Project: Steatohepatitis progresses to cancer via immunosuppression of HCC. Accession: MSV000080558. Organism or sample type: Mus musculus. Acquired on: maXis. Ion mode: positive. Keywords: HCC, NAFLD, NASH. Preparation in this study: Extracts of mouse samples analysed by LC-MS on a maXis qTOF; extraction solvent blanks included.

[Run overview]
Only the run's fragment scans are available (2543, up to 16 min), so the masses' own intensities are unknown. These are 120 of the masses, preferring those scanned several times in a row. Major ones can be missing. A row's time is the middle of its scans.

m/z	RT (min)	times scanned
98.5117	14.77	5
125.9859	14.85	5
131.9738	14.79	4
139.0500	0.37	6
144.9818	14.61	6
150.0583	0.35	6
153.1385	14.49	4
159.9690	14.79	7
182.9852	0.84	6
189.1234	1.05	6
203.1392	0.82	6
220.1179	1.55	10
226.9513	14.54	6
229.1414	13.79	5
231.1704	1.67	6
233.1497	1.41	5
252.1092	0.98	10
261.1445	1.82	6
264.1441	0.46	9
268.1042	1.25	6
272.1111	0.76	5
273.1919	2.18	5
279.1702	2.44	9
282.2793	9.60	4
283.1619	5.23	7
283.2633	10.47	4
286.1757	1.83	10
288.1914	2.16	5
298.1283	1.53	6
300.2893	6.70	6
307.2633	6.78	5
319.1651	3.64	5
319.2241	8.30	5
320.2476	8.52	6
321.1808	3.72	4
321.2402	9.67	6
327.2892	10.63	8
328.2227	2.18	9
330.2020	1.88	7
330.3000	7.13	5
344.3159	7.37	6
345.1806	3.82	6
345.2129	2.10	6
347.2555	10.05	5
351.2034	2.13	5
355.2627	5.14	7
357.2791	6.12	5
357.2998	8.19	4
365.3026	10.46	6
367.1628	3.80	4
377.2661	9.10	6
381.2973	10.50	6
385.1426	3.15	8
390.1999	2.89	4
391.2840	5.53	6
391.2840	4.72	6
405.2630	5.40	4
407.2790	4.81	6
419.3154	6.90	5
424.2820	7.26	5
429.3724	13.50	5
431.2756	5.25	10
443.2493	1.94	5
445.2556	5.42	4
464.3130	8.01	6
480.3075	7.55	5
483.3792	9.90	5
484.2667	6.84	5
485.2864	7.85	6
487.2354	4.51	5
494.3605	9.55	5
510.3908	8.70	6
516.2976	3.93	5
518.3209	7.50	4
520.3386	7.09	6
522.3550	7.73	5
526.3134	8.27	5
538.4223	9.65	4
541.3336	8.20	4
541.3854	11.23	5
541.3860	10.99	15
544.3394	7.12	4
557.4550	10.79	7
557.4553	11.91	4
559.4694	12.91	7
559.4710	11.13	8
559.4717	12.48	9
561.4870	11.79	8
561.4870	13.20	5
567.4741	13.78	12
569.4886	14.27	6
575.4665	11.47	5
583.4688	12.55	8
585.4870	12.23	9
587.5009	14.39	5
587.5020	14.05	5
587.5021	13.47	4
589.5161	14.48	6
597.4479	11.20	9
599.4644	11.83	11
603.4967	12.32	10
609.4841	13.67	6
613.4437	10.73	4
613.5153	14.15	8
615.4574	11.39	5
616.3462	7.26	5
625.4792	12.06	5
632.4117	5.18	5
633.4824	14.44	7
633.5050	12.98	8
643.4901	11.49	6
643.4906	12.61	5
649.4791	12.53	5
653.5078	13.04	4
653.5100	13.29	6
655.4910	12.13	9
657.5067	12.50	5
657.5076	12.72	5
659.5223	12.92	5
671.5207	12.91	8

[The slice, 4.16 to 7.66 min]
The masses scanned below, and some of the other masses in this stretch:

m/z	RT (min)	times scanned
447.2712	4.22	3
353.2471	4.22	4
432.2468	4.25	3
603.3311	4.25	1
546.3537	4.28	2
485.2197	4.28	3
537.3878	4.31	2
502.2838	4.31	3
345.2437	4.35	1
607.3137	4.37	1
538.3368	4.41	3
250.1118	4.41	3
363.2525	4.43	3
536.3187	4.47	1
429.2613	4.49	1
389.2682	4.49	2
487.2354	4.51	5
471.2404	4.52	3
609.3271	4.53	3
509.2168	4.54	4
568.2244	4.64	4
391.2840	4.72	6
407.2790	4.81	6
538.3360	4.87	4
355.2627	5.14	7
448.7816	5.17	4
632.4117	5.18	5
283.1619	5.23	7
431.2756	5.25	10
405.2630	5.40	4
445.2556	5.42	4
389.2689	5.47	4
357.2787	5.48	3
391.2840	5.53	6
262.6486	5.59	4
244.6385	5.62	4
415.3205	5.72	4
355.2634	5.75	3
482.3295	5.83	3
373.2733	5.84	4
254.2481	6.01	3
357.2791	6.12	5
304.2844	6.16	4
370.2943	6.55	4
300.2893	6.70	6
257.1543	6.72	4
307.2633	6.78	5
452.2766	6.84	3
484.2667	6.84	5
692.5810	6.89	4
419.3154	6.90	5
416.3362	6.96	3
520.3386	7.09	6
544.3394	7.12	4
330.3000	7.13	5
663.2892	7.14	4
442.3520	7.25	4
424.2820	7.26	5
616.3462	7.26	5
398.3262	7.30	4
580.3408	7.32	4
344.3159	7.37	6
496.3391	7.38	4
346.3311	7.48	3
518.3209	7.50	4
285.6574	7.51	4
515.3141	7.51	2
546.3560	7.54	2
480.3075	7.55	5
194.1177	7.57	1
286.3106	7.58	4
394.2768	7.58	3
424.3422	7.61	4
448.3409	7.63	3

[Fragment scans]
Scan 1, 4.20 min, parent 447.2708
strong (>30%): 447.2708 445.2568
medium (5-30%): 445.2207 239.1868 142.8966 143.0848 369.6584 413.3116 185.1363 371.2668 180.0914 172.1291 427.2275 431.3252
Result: Best ion formula, uncertain: C24H40NaO6+.

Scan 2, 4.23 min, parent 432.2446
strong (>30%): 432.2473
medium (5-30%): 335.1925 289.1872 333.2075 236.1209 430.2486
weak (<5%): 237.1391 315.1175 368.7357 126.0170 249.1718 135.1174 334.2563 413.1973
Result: Best ion formula, uncertain: C21H35N3NaO5+. This ion alone may not settle the call.

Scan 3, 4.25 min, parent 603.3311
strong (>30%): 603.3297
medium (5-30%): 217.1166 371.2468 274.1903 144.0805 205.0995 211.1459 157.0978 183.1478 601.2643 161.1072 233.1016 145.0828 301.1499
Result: Fragments with one fitting formula: 161.1072 C10H13N2+, 144.0805 C10H10N+.

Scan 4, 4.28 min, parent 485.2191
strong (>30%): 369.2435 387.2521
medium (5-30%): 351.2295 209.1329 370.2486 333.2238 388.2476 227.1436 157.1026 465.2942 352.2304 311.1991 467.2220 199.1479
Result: Composition C24H37O8S+; not identified further. A better scan would help confirm this.

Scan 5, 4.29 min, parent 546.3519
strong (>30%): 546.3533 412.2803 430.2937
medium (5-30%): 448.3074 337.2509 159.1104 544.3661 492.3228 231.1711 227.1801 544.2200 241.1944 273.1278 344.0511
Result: Best ion formula, uncertain: C30H48N3O6+. A better scan would help confirm this.
Assigned peaks:
  227.1801 C17H23+
  241.1944 C18H25+
  273.1278 C20H17O+
  412.2803 C21H38N3O5+
  430.2937 C26H40NO4+
  448.3074 C29H40N2O2+•
  492.3228 C30H42N3O3+ loss of 3 H2O
  546.3533 C30H48N3O6+ precursor

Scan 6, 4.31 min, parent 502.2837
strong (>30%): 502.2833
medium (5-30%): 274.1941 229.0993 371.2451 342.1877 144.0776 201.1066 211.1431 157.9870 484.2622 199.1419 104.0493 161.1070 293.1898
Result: Best ion formula, uncertain: C26H40N5O3S+.
Assigned peaks:
  104.0493 C7H6N+
  161.1070 C10H13N2+
  211.1431 C11H19N2O2+
  229.0993 C10H17N2O2S+
  274.1941 C13H28N3OS+
  342.1877 C21H28NOS+
  502.2833 C26H40N5O3S+ precursor
Candidates for C26H39N5O3S [M+H]+, with the chance of each:
  CCC(C)C(NC(=O)C1CCCN1C(=O)C(N)CCSC)C(=O)NCCc1c[nH]c2ccccc12 (in silico) 0.11
  something else 0.89

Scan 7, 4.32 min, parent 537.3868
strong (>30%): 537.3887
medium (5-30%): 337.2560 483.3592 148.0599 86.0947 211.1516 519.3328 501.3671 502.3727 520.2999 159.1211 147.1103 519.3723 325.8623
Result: Composition C30H53N2O6+; not identified further. A better scan would help confirm this.

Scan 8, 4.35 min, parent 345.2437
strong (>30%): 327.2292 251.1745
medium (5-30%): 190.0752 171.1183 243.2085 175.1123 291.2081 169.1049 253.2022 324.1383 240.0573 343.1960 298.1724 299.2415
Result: Composition C22H33O3+; not identified further. A better scan would help confirm this. Some main peaks are unassigned, so the spectrum may be mixed.

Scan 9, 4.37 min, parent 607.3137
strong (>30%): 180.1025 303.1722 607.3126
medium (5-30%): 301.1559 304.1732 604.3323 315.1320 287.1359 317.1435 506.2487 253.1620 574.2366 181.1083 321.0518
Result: Likely formula C33H42N4O7 ([M+H]+, ion C33H43N4O7+). Class: Tetrapyrroles and derivatives. A better scan would help confirm this.
Assigned peaks:
  180.1025 C10H14NO2+
  287.1359 C13H21NO6+•
  301.1559 C20H19N3+•
  303.1722 C20H21N3+•
  315.1320 C14H21NO7+•
  607.3126 C33H43N4O7+ precursor

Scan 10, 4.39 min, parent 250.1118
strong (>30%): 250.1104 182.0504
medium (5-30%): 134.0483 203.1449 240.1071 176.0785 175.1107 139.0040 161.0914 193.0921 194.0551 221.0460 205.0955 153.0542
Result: Best ion formula, uncertain: C11H16N5S+. A better scan would help confirm this.

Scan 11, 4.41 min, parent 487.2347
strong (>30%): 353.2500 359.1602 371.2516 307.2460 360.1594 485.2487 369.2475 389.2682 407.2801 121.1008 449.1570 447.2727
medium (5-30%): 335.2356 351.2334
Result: Best ion formula, uncertain: C24H39O8S+.

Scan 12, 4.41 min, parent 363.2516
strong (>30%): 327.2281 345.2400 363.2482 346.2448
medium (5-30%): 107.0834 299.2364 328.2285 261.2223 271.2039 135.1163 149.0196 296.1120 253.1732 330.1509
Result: Composition C22H35O4+; not identified further. A better scan would help confirm this.

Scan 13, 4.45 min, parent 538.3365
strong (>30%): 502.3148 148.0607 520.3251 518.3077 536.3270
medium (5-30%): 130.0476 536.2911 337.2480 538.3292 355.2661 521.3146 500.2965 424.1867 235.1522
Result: Best ion formula, uncertain: C29H48NO8+.

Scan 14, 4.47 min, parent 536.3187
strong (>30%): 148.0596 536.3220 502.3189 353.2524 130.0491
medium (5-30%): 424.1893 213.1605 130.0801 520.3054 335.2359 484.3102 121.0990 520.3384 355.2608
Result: Fragments with one fitting formula: 130.0491 C5H8NO3+.

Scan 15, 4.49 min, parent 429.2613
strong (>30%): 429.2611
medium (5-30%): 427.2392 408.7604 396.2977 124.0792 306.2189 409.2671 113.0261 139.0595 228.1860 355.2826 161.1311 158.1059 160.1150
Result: Composition C24H38NaO5+; not identified further. This ion alone may not settle the call.

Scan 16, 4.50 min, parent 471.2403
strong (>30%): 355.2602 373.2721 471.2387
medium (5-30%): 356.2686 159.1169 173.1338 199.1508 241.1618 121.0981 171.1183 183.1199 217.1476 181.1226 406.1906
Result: Best ion formula, uncertain: C24H39O7S+.

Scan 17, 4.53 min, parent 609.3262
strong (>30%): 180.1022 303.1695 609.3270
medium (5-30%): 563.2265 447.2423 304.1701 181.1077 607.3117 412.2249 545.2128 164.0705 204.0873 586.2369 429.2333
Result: Likely formula C33H44N4O7 ([M+H]+, ion C33H45N4O7+). A better scan would help confirm this.
Assigned peaks:
  164.0705 C9H10NO2+
  180.1022 C10H14NO2+
  204.0873 C8H14NO5+
  303.1695 C17H23N2O3+
  447.2423 C31H31N2O+
  609.3270 C33H45N4O7+ precursor
Candidates for C33H44N4O7 [M+H]+, with the chance of each:
  CCC1=C(C)C(Cc2[nH]c(Cc3[nH]c(CC4NC(=O)C(C)=C4CCO)c(C)c3CCC(=O)O)c(CCC(=O)O)c2C)NC1=O 0.22
  CC=C1C(=O)NC(Cc2[nH]c(Cc3[nH]c(=CC4NC(=O)C(C)C4CC)c(=CO)c3CCC(=O)O)c(CCC(=O)O)c2C)C1C 0.03
  CCC1C(=O)NC(Cc2[nH]c(Cc3[nH]c(C=C4NC(=O)C(C)C4CC)c(C)c3CCC(=O)O)c(CCC(=O)O)c2C)C1=CO 0.03
  something else 0.72

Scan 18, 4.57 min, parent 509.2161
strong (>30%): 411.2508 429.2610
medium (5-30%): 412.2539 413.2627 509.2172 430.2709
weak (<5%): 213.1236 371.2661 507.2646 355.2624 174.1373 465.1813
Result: Likely formula C24H38O8S ([M+Na]+, ion C24H38NaO8S+). A better scan would help confirm this.
Assigned peaks:
  411.2508 C24H36NaO4+ loss of H2O4S
  429.2610 C24H38NaO5+ loss of SO3
  509.2172 C24H38NaO8S+ precursor

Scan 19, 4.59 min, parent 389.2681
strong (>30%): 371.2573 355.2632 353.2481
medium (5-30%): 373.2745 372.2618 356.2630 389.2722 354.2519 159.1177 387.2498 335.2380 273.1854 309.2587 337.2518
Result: Composition C24H37O4+; not identified further.

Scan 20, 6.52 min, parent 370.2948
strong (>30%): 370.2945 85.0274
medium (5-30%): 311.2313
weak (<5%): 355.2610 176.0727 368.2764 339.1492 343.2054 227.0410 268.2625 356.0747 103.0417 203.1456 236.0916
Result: Composition C21H40NO4+; not identified further.
Assigned peaks:
  85.0274 C4H5O2+
  268.2625 C17H34NO+
  370.2945 C21H40NO4+ precursor

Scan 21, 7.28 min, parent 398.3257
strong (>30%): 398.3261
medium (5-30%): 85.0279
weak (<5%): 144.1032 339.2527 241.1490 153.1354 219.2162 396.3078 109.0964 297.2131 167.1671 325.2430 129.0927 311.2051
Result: Composition C23H44NO4+; not identified further.
Assigned peaks:
  85.0279 C4H5O2+
  339.2527 C20H35O4+ loss of C3H9N
  398.3261 C23H44NO4+ precursor

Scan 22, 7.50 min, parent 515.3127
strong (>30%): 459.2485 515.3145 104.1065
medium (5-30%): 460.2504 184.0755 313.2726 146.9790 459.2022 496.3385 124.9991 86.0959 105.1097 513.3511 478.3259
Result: Losses from the precursor: C4H8 to 459.2485. Fragments with one fitting formula: 104.1065 C5H14NO+, 86.0959 C5H12N+.

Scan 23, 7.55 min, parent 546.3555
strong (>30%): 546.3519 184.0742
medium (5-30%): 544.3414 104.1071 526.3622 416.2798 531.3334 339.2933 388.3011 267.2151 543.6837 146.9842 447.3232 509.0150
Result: Likely formula C28H52NO7P ([M+H]+, ion C28H53NO7P+).

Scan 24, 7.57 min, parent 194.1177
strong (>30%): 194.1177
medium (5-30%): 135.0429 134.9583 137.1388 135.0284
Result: Best ion formula, uncertain: C11H16NO2+.

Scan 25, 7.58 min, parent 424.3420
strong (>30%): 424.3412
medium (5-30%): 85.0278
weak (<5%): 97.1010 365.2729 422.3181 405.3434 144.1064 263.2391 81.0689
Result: Composition C25H46NO4+; not identified further. Class: Fatty Acyls. A better scan would help confirm this.
Assigned peaks:
  81.0689 C6H9+
  85.0278 C4H5O2+
  97.1010 C7H13+
  424.3412 C25H46NO4+ precursor

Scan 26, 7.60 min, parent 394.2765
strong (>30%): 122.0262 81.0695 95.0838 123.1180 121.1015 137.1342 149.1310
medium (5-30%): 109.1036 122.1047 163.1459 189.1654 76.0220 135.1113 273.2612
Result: Composition C23H40NO2S+; not identified further. A better scan would help confirm this.

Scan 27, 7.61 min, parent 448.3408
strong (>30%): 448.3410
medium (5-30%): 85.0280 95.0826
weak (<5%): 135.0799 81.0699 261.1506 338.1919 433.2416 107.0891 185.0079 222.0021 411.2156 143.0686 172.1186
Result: Best ion formula, uncertain: C27H46NO4+.

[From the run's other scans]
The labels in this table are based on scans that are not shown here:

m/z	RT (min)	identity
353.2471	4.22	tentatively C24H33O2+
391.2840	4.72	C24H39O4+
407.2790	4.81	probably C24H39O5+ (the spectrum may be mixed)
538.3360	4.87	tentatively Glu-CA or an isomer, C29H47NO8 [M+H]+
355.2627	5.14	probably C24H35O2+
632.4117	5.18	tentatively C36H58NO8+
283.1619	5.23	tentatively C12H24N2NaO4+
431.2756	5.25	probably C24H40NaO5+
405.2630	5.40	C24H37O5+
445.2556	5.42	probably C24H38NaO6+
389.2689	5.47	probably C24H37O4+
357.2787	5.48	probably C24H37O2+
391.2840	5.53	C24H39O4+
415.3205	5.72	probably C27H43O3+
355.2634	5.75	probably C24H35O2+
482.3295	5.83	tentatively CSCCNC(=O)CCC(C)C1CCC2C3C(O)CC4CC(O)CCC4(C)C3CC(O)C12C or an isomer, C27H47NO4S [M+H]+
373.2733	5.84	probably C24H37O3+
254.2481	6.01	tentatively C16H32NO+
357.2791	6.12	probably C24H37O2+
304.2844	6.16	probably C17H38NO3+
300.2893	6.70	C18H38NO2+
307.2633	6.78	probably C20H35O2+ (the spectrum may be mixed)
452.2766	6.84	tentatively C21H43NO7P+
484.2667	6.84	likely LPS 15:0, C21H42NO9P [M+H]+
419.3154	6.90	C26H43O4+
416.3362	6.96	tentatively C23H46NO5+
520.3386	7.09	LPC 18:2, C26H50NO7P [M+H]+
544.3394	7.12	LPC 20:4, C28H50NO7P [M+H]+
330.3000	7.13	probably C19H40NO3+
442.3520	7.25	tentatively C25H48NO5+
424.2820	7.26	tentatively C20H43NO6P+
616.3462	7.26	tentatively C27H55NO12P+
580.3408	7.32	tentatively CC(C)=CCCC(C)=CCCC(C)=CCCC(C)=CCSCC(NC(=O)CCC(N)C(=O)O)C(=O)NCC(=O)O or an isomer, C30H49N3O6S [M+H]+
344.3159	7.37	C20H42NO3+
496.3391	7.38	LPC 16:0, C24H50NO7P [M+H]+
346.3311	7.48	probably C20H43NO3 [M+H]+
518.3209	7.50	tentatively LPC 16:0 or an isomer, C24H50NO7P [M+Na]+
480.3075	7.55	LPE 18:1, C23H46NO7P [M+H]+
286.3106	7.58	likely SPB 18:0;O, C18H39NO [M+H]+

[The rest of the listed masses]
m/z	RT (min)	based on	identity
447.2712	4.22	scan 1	tentatively C24H40NaO6+
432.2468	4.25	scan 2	tentatively C21H35N3NaO5+
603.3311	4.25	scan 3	unlabelled
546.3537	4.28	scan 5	tentatively C30H48N3O6+
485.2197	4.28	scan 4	probably C24H37O8S+
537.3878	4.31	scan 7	probably C30H53N2O6+
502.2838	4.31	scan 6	tentatively C26H40N5O3S+
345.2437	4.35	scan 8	probably C22H33O3+ (the spectrum may be mixed)
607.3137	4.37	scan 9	probably C33H42N4O7 [M+H]+
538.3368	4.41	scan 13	tentatively C29H48NO8+
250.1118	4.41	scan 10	tentatively C11H16N5S+
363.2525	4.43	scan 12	probably C22H35O4+
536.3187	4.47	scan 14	unlabelled
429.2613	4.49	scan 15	probably C24H38NaO5+
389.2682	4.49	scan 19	probably C24H37O4+
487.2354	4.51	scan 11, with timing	probably [M+H]+ of the molecule that gives 509.2168 (C24H38O8S)
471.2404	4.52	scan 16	tentatively C24H39O7S+
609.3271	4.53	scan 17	probably C33H44N4O7 [M+H]+
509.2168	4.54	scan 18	probably C24H38O8S [M+Na]+
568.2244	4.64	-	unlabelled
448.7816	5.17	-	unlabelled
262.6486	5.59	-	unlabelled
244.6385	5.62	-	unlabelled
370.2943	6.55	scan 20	C21H40NO4+
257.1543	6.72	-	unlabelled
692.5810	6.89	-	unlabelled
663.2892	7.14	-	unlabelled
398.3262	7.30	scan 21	C23H44NO4+
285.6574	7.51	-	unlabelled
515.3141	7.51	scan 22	unlabelled
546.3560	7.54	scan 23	probably C28H52NO7P [M+H]+
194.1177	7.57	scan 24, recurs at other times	tentatively C11H16NO2+ (perhaps background, or a peak's tail)
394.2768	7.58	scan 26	probably C23H40NO2S+
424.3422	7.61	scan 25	probably C25H46NO4+
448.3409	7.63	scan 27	tentatively C27H46NO4+

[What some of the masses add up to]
- At 4.54 min, 2 masses probably come from one molecule, C24H38O8S: 509.2168 [M+Na]+ and 487.2354 [M+H]+.